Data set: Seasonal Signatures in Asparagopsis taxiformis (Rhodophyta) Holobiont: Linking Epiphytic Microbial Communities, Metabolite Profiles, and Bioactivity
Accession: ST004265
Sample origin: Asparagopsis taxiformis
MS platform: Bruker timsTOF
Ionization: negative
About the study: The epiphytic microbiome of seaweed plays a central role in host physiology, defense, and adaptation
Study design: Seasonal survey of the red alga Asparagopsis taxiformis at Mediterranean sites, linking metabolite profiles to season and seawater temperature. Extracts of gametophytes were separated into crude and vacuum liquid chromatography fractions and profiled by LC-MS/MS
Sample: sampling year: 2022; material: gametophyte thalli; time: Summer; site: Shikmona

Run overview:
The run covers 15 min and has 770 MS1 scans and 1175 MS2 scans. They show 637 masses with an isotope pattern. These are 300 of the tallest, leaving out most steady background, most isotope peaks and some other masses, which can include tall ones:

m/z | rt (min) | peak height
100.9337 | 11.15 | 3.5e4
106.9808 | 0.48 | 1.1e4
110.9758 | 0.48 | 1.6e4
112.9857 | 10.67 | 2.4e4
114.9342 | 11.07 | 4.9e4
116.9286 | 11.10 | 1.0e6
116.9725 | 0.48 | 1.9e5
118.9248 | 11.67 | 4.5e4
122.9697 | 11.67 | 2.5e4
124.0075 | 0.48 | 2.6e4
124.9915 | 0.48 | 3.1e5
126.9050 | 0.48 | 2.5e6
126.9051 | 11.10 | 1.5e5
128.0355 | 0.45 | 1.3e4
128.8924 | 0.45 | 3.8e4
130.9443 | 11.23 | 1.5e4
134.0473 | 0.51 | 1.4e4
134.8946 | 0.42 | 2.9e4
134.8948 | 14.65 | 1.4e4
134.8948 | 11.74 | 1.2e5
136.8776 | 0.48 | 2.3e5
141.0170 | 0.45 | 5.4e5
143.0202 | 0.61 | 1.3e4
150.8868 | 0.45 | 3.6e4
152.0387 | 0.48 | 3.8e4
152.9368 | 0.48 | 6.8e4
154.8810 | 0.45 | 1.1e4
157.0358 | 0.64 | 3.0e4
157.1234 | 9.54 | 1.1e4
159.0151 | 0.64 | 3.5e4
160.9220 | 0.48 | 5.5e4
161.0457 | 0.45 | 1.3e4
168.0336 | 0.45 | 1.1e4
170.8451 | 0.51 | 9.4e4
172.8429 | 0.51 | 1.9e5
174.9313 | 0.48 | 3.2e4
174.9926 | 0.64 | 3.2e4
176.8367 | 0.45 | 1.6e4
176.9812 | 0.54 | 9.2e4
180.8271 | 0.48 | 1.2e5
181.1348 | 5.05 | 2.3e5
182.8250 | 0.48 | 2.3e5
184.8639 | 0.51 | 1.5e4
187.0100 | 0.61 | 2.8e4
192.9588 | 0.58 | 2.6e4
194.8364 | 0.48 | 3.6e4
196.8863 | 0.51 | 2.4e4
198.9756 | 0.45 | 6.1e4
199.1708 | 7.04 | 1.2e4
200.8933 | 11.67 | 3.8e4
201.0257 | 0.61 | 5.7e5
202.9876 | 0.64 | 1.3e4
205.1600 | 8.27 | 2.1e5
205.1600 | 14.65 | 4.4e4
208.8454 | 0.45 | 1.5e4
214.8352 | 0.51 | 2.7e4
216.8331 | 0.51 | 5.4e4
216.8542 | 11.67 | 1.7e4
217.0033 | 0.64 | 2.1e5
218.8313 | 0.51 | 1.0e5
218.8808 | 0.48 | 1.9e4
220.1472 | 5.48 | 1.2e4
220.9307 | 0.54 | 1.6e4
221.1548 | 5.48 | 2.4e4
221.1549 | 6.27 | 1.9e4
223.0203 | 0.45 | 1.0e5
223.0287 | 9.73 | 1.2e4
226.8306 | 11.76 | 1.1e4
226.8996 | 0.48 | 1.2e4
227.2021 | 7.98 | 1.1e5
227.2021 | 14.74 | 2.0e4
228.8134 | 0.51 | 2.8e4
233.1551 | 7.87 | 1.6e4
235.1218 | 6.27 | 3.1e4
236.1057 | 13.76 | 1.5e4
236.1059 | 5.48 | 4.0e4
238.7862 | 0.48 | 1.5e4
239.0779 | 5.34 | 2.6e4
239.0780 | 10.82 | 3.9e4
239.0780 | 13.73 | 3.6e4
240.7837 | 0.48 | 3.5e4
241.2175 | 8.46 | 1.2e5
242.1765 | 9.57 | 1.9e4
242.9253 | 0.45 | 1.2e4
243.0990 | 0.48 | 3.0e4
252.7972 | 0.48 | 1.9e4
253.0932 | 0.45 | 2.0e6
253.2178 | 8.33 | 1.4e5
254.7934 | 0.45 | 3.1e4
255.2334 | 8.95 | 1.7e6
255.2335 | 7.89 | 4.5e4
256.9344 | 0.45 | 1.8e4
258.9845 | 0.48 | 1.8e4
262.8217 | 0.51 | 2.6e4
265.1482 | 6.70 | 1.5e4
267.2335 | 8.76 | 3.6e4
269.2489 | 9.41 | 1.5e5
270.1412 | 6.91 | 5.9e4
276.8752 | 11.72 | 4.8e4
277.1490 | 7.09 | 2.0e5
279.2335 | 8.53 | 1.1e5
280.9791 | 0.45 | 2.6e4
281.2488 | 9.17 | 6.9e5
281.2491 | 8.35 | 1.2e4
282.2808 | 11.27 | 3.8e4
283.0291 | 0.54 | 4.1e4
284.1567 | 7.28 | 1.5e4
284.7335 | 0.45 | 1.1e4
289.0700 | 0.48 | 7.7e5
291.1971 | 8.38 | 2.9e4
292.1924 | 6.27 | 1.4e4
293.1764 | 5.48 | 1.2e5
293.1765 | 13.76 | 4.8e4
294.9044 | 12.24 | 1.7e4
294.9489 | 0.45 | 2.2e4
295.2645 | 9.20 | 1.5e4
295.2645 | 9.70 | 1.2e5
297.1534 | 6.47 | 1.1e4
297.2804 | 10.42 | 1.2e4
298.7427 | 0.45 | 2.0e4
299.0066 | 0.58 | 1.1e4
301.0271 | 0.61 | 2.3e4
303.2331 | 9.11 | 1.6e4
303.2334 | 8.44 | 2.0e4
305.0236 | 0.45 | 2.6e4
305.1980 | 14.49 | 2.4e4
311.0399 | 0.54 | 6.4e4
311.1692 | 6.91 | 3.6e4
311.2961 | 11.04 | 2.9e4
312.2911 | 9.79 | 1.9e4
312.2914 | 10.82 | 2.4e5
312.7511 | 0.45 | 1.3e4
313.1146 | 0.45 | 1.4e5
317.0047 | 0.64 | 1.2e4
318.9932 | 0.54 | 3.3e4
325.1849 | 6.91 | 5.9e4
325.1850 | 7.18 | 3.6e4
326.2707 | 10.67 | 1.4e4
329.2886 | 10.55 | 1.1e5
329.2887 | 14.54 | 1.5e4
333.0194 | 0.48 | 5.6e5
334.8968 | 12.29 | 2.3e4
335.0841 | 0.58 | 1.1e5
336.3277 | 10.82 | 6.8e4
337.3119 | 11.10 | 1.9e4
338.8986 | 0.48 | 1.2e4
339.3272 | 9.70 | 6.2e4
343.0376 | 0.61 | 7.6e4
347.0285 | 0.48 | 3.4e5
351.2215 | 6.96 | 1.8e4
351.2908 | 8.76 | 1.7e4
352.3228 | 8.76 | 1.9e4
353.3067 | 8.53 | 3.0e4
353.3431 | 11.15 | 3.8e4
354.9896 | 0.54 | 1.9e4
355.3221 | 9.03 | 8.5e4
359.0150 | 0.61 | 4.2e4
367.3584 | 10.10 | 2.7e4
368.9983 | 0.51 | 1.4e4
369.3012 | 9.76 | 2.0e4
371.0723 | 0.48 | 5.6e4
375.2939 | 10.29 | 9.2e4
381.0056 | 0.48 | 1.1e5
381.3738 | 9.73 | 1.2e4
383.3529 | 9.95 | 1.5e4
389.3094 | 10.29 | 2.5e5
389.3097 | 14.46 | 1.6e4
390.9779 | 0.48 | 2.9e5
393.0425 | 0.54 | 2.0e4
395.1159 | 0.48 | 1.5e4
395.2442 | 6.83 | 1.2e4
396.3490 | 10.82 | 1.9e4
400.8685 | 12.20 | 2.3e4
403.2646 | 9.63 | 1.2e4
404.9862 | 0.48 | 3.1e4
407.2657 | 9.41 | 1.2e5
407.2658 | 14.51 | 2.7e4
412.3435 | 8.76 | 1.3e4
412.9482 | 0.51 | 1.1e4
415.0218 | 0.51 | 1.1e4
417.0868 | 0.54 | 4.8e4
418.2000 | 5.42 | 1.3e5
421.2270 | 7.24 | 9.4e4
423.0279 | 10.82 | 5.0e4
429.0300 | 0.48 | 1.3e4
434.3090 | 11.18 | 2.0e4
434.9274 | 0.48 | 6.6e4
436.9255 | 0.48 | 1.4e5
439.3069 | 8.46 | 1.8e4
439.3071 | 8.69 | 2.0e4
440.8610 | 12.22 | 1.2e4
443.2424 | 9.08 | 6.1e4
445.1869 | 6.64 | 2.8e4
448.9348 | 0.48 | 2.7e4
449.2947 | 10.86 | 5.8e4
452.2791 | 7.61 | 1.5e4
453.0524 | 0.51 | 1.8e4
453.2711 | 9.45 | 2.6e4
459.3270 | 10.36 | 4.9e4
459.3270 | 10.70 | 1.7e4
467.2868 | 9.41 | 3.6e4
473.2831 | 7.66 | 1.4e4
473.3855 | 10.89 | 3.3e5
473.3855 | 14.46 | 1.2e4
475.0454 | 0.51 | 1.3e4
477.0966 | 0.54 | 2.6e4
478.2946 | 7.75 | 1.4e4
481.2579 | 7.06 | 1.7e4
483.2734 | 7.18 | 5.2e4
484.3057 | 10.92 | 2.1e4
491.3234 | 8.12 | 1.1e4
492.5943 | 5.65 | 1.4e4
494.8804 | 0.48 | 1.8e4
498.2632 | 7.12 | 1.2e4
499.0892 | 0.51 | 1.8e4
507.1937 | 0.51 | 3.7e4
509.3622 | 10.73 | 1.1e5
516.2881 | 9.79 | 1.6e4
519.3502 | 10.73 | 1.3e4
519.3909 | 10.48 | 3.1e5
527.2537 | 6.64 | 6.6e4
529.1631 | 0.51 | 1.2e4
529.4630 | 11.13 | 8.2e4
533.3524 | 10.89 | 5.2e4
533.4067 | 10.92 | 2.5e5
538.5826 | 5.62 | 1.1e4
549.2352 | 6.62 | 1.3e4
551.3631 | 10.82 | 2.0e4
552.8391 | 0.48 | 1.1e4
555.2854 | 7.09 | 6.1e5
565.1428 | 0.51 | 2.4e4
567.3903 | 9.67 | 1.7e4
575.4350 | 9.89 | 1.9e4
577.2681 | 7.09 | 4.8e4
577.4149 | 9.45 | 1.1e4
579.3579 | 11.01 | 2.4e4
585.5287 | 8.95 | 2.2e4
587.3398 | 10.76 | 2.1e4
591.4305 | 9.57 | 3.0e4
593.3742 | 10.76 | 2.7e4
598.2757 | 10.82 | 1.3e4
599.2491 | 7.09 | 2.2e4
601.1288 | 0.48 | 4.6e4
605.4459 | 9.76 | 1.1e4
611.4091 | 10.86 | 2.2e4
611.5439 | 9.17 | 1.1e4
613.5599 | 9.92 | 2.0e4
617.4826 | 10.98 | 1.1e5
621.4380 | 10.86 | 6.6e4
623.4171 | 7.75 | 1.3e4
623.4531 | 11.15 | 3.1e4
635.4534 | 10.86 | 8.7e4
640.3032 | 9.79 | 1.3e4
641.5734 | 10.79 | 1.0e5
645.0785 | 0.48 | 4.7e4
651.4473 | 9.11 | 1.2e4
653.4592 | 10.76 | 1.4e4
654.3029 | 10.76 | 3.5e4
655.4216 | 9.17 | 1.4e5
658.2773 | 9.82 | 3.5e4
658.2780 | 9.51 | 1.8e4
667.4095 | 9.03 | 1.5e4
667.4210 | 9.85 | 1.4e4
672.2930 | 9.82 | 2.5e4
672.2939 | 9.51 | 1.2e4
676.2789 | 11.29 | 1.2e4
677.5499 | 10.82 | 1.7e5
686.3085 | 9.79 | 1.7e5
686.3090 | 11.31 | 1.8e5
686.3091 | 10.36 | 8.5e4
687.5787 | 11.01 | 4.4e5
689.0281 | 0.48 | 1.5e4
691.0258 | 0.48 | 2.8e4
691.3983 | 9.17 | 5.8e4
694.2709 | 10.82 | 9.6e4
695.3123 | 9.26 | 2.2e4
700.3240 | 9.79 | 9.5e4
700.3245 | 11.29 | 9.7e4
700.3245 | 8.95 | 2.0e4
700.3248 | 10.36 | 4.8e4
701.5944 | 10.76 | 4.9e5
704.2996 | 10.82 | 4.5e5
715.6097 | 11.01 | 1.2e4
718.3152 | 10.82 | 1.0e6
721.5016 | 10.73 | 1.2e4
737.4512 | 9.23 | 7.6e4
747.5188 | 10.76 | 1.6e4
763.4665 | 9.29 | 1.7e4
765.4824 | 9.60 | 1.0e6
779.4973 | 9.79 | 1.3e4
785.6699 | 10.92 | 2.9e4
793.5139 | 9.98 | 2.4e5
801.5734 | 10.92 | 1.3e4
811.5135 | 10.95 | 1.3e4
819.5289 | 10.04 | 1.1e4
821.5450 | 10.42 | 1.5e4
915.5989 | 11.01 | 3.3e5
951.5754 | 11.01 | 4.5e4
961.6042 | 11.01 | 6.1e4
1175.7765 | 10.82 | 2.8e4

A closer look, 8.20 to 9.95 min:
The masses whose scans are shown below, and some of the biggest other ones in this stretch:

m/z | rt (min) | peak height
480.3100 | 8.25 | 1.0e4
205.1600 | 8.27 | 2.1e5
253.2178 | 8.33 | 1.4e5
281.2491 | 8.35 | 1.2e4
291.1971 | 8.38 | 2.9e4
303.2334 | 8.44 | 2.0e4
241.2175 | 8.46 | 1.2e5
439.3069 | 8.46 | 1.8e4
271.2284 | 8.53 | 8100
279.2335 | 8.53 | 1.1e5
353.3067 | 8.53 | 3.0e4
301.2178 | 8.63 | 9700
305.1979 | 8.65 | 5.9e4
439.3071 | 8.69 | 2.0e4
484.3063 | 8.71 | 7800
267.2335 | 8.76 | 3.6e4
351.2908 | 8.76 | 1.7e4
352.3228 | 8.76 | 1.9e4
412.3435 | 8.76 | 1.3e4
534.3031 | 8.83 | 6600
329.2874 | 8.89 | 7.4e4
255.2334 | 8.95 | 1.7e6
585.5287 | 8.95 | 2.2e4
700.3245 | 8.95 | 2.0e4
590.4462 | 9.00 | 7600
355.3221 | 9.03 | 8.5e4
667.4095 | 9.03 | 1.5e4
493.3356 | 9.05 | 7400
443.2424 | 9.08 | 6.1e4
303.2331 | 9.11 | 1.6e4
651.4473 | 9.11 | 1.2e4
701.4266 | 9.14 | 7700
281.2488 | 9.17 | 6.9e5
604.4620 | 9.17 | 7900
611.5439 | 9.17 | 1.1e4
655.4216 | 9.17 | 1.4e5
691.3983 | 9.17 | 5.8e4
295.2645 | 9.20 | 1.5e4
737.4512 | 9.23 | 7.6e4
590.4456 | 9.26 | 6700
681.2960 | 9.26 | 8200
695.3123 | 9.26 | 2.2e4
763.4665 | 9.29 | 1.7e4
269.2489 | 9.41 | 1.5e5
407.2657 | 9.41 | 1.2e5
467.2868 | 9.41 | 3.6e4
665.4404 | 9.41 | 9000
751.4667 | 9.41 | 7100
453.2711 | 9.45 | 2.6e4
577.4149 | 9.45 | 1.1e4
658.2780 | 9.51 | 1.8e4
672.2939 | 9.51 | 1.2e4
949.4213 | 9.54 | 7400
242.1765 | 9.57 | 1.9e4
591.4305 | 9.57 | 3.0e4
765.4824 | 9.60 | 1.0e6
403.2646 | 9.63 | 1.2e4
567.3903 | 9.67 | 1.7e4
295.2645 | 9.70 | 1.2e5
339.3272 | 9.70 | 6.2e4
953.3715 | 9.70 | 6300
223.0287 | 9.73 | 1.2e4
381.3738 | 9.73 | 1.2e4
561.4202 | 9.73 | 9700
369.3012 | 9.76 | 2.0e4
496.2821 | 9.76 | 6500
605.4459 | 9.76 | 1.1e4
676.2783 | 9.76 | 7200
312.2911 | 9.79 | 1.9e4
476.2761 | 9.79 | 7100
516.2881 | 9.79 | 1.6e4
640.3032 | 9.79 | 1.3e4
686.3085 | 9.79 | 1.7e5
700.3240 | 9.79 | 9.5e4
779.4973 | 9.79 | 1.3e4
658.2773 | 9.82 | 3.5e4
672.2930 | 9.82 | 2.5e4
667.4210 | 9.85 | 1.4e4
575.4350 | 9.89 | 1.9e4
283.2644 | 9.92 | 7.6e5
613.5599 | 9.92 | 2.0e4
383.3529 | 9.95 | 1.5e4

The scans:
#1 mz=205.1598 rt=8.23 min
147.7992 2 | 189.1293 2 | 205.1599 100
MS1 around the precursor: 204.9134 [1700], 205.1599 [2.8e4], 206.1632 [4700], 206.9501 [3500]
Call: Ion C14H21O-, likely [M-H]- of C14H22O; structure open. A better scan would help confirm this.
Annotated peaks: 189.1293 C13H17O- | 205.1599 C14H21O- precursor
Structure candidates for C14H22O [M-H]-, most likely first: 2,4-di-tert-Butylphenol, CC(C)(C)c1ccc(O)c(C(C)(C)C)c1, p=39% | 2,6-Di-tert-butylphenol, CC(C)(C)c1cccc(C(C)(C)C)c1O, p=22% | 2,5-Di-tert-butylphenol, CC(C)(C)c1ccc(C(C)(C)C)c(O)c1, p=13% | none of these, p=26%

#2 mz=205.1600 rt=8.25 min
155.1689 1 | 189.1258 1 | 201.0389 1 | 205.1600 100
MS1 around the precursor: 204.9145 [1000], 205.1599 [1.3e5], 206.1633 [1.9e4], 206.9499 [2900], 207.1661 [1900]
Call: Ion C14H21O-, likely [M-H]- of C14H22O; structure open.

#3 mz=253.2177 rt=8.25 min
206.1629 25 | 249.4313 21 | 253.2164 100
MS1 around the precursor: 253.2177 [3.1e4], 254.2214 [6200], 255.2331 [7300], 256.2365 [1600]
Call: Composition C16H29O2-; not identified further. A better scan would help confirm this.

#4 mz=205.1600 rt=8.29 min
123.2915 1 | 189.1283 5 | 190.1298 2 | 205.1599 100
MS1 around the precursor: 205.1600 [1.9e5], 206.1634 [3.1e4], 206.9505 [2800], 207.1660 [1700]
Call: [M-H]- of C14H22O; best candidate, uncertain: 2,4-di-tert-Butylphenol, CC(C)(C)c1ccc(O)c(C(C)(C)C)c1. Class: Benzene and substituted derivatives.
Annotated peaks: 189.1283 C13H17O- | 205.1599 C14H21O- precursor
Structure candidates for C14H22O [M-H]-, most likely first: 2,4-di-tert-Butylphenol, CC(C)(C)c1ccc(O)c(C(C)(C)C)c1, p=54% | 2,6-Di-tert-butylphenol, CC(C)(C)c1cccc(C(C)(C)C)c1O, p=9% | 2,5-Di-tert-butylphenol, CC(C)(C)c1ccc(C(C)(C)C)c(O)c1, p=6% | none of these, p=31%

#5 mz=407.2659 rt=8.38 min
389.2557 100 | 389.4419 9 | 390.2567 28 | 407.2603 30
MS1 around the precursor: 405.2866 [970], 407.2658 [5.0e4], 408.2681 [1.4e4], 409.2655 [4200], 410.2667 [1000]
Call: Tentative composition C20H39O8-. A better scan would help confirm this.
Annotated peaks: 389.2557 C20H37O7-

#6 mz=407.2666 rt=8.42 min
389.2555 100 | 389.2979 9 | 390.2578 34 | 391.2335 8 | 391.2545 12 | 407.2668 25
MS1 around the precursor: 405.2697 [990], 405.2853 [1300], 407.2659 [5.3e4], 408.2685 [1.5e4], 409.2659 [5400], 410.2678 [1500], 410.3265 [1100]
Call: Tentative composition C20H39O8-. A better scan would help confirm this.
Annotated peaks: 389.2555 C20H37O7- | 391.2335 C19H35O8- | 407.2668 C20H39O8- precursor

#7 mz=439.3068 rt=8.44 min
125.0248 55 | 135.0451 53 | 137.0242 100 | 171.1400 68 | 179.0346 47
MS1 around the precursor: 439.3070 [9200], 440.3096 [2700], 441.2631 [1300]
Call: Ion C25H43O6-, likely [M-H]- of C25H44O6; structure open.
Annotated peaks: 125.0248 C6H5O3- | 135.0451 C8H7O2- | 137.0242 C7H5O3- | 171.1400 C10H19O2- | 179.0346 C9H7O4-

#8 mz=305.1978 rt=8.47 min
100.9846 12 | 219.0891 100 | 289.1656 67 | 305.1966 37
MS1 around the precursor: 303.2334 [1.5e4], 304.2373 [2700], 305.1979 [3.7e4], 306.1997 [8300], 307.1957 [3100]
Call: Tentative composition C15H29O6-. A better scan would help confirm this.

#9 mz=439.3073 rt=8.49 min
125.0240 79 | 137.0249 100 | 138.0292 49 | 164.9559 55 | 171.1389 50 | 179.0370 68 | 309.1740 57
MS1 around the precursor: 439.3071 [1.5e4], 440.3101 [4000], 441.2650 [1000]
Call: Tentative composition C25H43O6-. A better scan would help confirm this.
Annotated peaks: 125.0240 C6H5O3- | 137.0249 C7H5O3- | 171.1389 C10H19O2-

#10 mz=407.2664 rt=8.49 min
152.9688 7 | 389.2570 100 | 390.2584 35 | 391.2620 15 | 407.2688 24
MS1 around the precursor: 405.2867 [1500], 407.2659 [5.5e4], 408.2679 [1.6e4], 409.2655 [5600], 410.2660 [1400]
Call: Tentative composition C20H39O8-. A better scan would help confirm this.

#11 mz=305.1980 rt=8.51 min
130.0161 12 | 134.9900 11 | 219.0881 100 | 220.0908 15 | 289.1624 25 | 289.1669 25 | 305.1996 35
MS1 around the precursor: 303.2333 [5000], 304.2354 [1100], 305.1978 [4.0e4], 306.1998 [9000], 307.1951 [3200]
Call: Tentative composition C15H29O6-. A better scan would help confirm this.
Annotated peaks: 219.0881 C9H15O6- | 289.1669 C14H25O6- | 305.1996 C15H29O6- precursor

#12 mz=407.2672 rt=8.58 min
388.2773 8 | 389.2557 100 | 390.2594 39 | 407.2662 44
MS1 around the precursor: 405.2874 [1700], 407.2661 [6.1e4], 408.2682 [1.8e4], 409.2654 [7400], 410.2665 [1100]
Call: Tentative composition C20H39O8-. A better scan would help confirm this.
Annotated peaks: 389.2557 C20H37O7- | 407.2662 C20H39O8- precursor

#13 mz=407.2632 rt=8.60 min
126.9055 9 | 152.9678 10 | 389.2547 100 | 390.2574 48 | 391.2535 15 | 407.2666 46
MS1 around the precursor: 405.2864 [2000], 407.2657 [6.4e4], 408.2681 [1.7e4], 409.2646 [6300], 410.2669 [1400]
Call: Tentative composition C24H39O3S-. A better scan would help confirm this.

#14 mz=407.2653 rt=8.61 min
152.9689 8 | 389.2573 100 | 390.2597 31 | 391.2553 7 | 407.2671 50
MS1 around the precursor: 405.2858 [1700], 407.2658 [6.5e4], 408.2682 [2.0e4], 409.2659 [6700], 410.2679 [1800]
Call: Tentative composition C20H39O8-. A better scan would help confirm this.

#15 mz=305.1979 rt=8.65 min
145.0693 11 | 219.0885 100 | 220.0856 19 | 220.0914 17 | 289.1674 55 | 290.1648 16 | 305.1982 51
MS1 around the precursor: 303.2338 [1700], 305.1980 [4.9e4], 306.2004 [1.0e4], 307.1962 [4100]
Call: Tentative composition C15H29O6-. A better scan would help confirm this.

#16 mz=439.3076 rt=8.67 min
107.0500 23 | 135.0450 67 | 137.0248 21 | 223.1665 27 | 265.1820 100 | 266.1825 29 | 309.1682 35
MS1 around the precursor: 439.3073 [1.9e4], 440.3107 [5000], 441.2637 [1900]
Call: Ion C25H43O6-, likely [M-H]- of C25H44O6; structure open.
Annotated peaks: 107.0500 C7H7O- | 135.0450 C8H7O2- | 137.0248 C7H5O3- | 265.1820 C16H25O3-

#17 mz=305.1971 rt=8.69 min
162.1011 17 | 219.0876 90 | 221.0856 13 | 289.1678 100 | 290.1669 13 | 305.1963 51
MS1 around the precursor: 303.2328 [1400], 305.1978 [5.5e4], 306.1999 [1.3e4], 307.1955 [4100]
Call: Tentative composition C15H29O6-. A better scan would help confirm this.

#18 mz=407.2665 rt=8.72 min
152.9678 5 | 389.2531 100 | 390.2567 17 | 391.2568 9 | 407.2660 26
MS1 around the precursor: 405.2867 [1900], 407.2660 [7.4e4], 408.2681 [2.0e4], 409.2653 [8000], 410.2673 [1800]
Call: Tentative composition C20H39O8-. A better scan would help confirm this.
Annotated peaks: 389.2531 C20H37O7- | 407.2660 C20H39O8- precursor

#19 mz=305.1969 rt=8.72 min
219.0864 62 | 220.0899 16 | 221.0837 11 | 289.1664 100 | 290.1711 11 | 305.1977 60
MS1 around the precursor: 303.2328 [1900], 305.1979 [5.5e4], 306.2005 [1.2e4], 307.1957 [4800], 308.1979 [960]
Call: Tentative composition C15H29O6-. A better scan would help confirm this.

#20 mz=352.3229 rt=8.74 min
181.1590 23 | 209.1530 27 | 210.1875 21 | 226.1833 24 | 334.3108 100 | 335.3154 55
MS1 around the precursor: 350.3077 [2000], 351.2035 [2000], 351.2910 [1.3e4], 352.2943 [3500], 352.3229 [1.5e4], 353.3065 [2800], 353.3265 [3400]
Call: Ion C22H42NO2-, likely [M-H]- of C22H43NO2; structure open.

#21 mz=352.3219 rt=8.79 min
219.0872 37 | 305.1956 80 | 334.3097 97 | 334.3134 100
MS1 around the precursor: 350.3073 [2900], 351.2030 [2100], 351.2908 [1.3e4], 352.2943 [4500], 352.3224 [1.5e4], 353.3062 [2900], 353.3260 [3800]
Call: Composition C22H42NO2-; not identified further. A better scan would help confirm this.

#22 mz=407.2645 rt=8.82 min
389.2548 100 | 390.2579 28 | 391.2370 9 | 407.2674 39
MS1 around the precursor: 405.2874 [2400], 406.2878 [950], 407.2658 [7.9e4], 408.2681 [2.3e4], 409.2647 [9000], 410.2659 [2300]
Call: Tentative composition C20H39O8-. A better scan would help confirm this.
Annotated peaks: 389.2548 C20H37O7- | 407.2674 C20H39O8- precursor

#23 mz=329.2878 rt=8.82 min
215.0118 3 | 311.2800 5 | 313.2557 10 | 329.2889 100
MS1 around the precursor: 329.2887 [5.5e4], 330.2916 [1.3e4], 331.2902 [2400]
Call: Tentative composition C20H41OS-. A better scan would help confirm this.

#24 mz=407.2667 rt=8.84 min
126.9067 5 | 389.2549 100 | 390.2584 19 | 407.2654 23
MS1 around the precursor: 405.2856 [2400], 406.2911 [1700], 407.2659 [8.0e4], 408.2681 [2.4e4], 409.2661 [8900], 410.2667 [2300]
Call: Tentative composition C20H39O8-. A better scan would help confirm this.
Annotated peaks: 389.2549 C20H37O7- | 407.2654 C20H39O8- precursor

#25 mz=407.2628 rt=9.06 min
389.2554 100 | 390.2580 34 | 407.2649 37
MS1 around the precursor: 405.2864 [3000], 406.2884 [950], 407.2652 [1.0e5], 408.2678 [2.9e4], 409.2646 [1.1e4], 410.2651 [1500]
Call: Tentative composition C24H39O3S-. A better scan would help confirm this.

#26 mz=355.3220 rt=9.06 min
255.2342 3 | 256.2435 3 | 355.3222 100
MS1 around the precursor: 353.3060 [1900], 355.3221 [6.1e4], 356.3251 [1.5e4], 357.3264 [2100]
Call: Composition C22H43O3-; not identified further.

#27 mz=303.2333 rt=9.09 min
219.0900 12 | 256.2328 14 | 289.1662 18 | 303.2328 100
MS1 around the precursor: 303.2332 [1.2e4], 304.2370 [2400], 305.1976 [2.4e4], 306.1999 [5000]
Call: Tentative composition C20H31O2-. A better scan would help confirm this.

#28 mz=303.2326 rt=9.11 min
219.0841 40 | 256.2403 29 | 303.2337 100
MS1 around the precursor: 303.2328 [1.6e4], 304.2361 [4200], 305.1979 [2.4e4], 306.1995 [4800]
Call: Tentative composition C20H31O2-.

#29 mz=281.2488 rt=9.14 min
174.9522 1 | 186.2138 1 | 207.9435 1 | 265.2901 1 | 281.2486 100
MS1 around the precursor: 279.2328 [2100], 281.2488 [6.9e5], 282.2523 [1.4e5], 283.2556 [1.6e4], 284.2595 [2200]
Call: Composition C18H33O2-; not identified further.

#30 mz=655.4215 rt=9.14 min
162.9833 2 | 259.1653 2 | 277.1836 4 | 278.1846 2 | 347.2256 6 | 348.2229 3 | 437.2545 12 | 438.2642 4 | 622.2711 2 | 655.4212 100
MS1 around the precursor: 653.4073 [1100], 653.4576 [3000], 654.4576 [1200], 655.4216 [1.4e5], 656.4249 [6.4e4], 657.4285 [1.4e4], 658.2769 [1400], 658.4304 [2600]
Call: Tentative composition C39H59O8-. A better scan would help confirm this.

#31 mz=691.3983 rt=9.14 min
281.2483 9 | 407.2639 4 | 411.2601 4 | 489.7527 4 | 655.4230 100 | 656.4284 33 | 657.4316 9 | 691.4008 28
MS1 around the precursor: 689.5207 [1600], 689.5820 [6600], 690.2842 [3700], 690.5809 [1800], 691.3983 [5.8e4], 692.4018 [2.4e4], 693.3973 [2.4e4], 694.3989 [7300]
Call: Elutes with scan 30, and the two masses fit one molecule, C39H60O8, as [M-H]- there and [M+Cl]- here. [M+Cl]- of C39H60O8; best candidate, uncertain: CC(C)(C)c1cc(CCC(=O)OCC(CO)(CO)COC(=O)CCc2cc(C(C)(C)C)c(O)c(C(C)(C)C)c2)cc(C(C)(C)C)c1O. Another ion of the same compound would help confirm this.
Annotated peaks: 281.2483 C18H33O2- | 407.2639 C20H39O8- | 655.4230 C39H59O8- | 691.4008 C39H60ClO8- precursor

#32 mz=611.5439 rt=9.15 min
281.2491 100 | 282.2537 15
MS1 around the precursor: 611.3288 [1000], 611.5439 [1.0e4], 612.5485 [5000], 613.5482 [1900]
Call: Candidate ion formulas, none certain: C41H71O3-, score 0.14.

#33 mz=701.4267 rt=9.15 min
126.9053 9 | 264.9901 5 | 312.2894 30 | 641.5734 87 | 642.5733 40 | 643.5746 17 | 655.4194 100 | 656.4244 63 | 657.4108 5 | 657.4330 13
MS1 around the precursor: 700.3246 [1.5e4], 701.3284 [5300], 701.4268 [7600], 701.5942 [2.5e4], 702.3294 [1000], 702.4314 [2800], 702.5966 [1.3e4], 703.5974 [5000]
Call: Comes out with scan 31, and the two masses fit one molecule, C39H60O8, as [M+Cl]- there and [M+HCOO]- here. The ion is then C40H61O10-.

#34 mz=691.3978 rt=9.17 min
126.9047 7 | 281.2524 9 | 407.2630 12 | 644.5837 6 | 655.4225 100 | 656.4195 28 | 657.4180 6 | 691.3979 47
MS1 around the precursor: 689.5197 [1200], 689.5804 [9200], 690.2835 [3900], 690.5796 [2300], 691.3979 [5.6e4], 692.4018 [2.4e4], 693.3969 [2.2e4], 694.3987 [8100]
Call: Comes out with scan 30, and together they fit one molecule, C39H60O8, as [M-H]- there and [M+Cl]- here. So this ion is probably C39H60ClO8-.
Annotated peaks: 655.4225 C39H59O8- | 691.3979 C39H60ClO8- precursor

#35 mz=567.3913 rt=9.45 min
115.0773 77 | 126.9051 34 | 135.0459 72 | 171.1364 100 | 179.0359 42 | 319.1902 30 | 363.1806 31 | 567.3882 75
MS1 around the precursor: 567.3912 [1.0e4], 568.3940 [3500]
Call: Tentative composition C32H55O8-.

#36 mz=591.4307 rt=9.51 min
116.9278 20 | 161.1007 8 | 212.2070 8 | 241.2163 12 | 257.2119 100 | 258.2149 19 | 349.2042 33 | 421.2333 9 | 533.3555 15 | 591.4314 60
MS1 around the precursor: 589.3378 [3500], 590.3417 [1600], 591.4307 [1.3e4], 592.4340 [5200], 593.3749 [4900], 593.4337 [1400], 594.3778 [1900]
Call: Candidate ion formulas, none certain: C32H63O7S-, score 0.10.

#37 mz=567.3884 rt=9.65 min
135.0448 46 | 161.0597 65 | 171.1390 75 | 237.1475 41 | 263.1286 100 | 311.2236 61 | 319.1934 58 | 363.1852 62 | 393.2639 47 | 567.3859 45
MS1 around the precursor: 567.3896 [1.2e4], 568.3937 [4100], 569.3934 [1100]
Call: Tentative composition C32H55O8-. A better scan would help confirm this.
Annotated peaks: 135.0448 C8H7O2- | 171.1390 C10H19O2- | 263.1286 C15H19O4- | 311.2236 C18H31O4- | 393.2639 C23H37O5- | 567.3859 C32H55O8- precursor

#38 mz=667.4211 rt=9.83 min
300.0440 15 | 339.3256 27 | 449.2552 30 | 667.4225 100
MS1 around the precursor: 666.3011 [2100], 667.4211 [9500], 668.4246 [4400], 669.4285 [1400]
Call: Tentative composition C40H59O8-.
Annotated peaks: 339.3256 C22H43O2- | 449.2552 C25H37O7- | 667.4225 C40H59O8- precursor

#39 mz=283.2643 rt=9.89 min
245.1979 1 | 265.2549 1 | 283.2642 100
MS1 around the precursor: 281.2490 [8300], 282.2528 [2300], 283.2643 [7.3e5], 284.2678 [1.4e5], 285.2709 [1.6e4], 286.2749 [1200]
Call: Composition C18H35O2-; not identified further. Class: Fatty Acyls. A better scan would help confirm this.
Annotated peaks: 265.2549 C18H33O- | 283.2642 C18H35O2- precursor

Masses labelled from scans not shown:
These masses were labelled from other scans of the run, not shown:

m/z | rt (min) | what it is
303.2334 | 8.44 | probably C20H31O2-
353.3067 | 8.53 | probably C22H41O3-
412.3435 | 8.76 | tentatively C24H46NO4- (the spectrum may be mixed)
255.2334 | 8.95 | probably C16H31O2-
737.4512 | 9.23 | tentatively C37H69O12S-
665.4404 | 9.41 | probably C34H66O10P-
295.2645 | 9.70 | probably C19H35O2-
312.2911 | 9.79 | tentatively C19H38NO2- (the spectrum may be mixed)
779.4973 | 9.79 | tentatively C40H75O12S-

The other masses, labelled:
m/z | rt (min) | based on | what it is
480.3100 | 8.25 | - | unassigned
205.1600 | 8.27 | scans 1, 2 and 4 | tentatively 2,4-di-tert-Butylphenol, C14H22O [M-H]-, usually a lab contaminant
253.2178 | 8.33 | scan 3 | probably C16H29O2-
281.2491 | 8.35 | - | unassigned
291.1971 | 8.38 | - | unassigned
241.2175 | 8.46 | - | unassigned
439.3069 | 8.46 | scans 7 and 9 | probably C25H44O6 [M-H]-
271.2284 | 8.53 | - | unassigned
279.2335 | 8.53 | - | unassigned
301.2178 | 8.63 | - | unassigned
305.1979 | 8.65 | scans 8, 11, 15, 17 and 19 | tentatively C15H29O6-
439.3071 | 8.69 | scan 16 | probably C25H44O6 [M-H]-
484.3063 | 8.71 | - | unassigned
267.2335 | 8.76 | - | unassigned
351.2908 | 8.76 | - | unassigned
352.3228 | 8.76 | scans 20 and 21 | probably C22H43NO2 [M-H]-
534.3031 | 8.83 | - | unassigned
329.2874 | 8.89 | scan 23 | tentatively C20H41OS-
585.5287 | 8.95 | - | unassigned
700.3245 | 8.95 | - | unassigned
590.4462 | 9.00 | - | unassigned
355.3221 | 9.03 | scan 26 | probably C22H43O3-
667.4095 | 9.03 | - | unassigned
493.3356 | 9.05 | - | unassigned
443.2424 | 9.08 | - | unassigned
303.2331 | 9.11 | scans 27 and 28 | tentatively C20H31O2-
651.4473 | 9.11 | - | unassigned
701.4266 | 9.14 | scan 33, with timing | probably [M+HCOO]- of the molecule that gives 691.3983 (C39H60O8), usually a lab contaminant
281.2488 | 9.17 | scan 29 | probably C18H33O2-
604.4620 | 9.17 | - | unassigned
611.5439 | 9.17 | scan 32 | unassigned
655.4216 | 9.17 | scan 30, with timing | probably [M-H]- of the molecule that gives 691.3983 (C39H60O8), usually a lab contaminant
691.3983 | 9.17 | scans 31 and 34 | tentatively CC(C)(C)c1cc(CCC(=O)OCC(CO)(CO)COC(=O)CCc2cc(C(C)(C)C)c(O)c(C(C)(C)C)c2)cc(C(C)(C)C)c1O, C39H60O8 [M+Cl]-, usually a lab contaminant
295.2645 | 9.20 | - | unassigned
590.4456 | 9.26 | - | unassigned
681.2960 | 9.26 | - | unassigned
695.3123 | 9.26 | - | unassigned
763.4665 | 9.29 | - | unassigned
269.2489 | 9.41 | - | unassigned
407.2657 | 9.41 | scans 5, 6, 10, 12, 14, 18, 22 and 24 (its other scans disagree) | tentatively C20H39O8-
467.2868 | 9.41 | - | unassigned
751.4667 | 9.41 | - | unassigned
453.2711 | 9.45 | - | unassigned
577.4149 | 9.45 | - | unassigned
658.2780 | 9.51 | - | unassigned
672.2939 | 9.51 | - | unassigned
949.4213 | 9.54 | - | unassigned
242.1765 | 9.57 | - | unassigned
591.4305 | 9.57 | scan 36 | unassigned
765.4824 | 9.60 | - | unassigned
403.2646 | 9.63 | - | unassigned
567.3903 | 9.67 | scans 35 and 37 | tentatively C32H55O8-
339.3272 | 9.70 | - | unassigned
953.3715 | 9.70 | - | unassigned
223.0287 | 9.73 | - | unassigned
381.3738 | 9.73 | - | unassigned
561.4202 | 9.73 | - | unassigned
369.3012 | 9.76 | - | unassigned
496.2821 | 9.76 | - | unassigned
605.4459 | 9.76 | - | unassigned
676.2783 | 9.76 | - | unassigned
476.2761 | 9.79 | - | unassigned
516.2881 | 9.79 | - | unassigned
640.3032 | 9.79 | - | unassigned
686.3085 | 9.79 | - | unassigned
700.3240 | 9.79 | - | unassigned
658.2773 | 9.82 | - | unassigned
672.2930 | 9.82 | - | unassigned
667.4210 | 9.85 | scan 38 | tentatively C40H59O8-
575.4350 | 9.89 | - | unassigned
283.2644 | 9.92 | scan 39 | probably C18H35O2-
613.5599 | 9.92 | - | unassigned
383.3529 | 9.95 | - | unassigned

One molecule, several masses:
- At 9.17 min, 3 masses probably come from one molecule, tentatively CC(C)(C)c1cc(CCC(=O)OCC(CO)(CO)COC(=O)CCc2cc(C(C)(C)C)c(O)c(C(C)(C)C)c2)cc(C(C)(C)C)c1O (C39H60O8), usually a lab contaminant: 691.3983 [M+Cl]-, 655.4216 [M-H]- and 701.4266 [M+HCOO]-.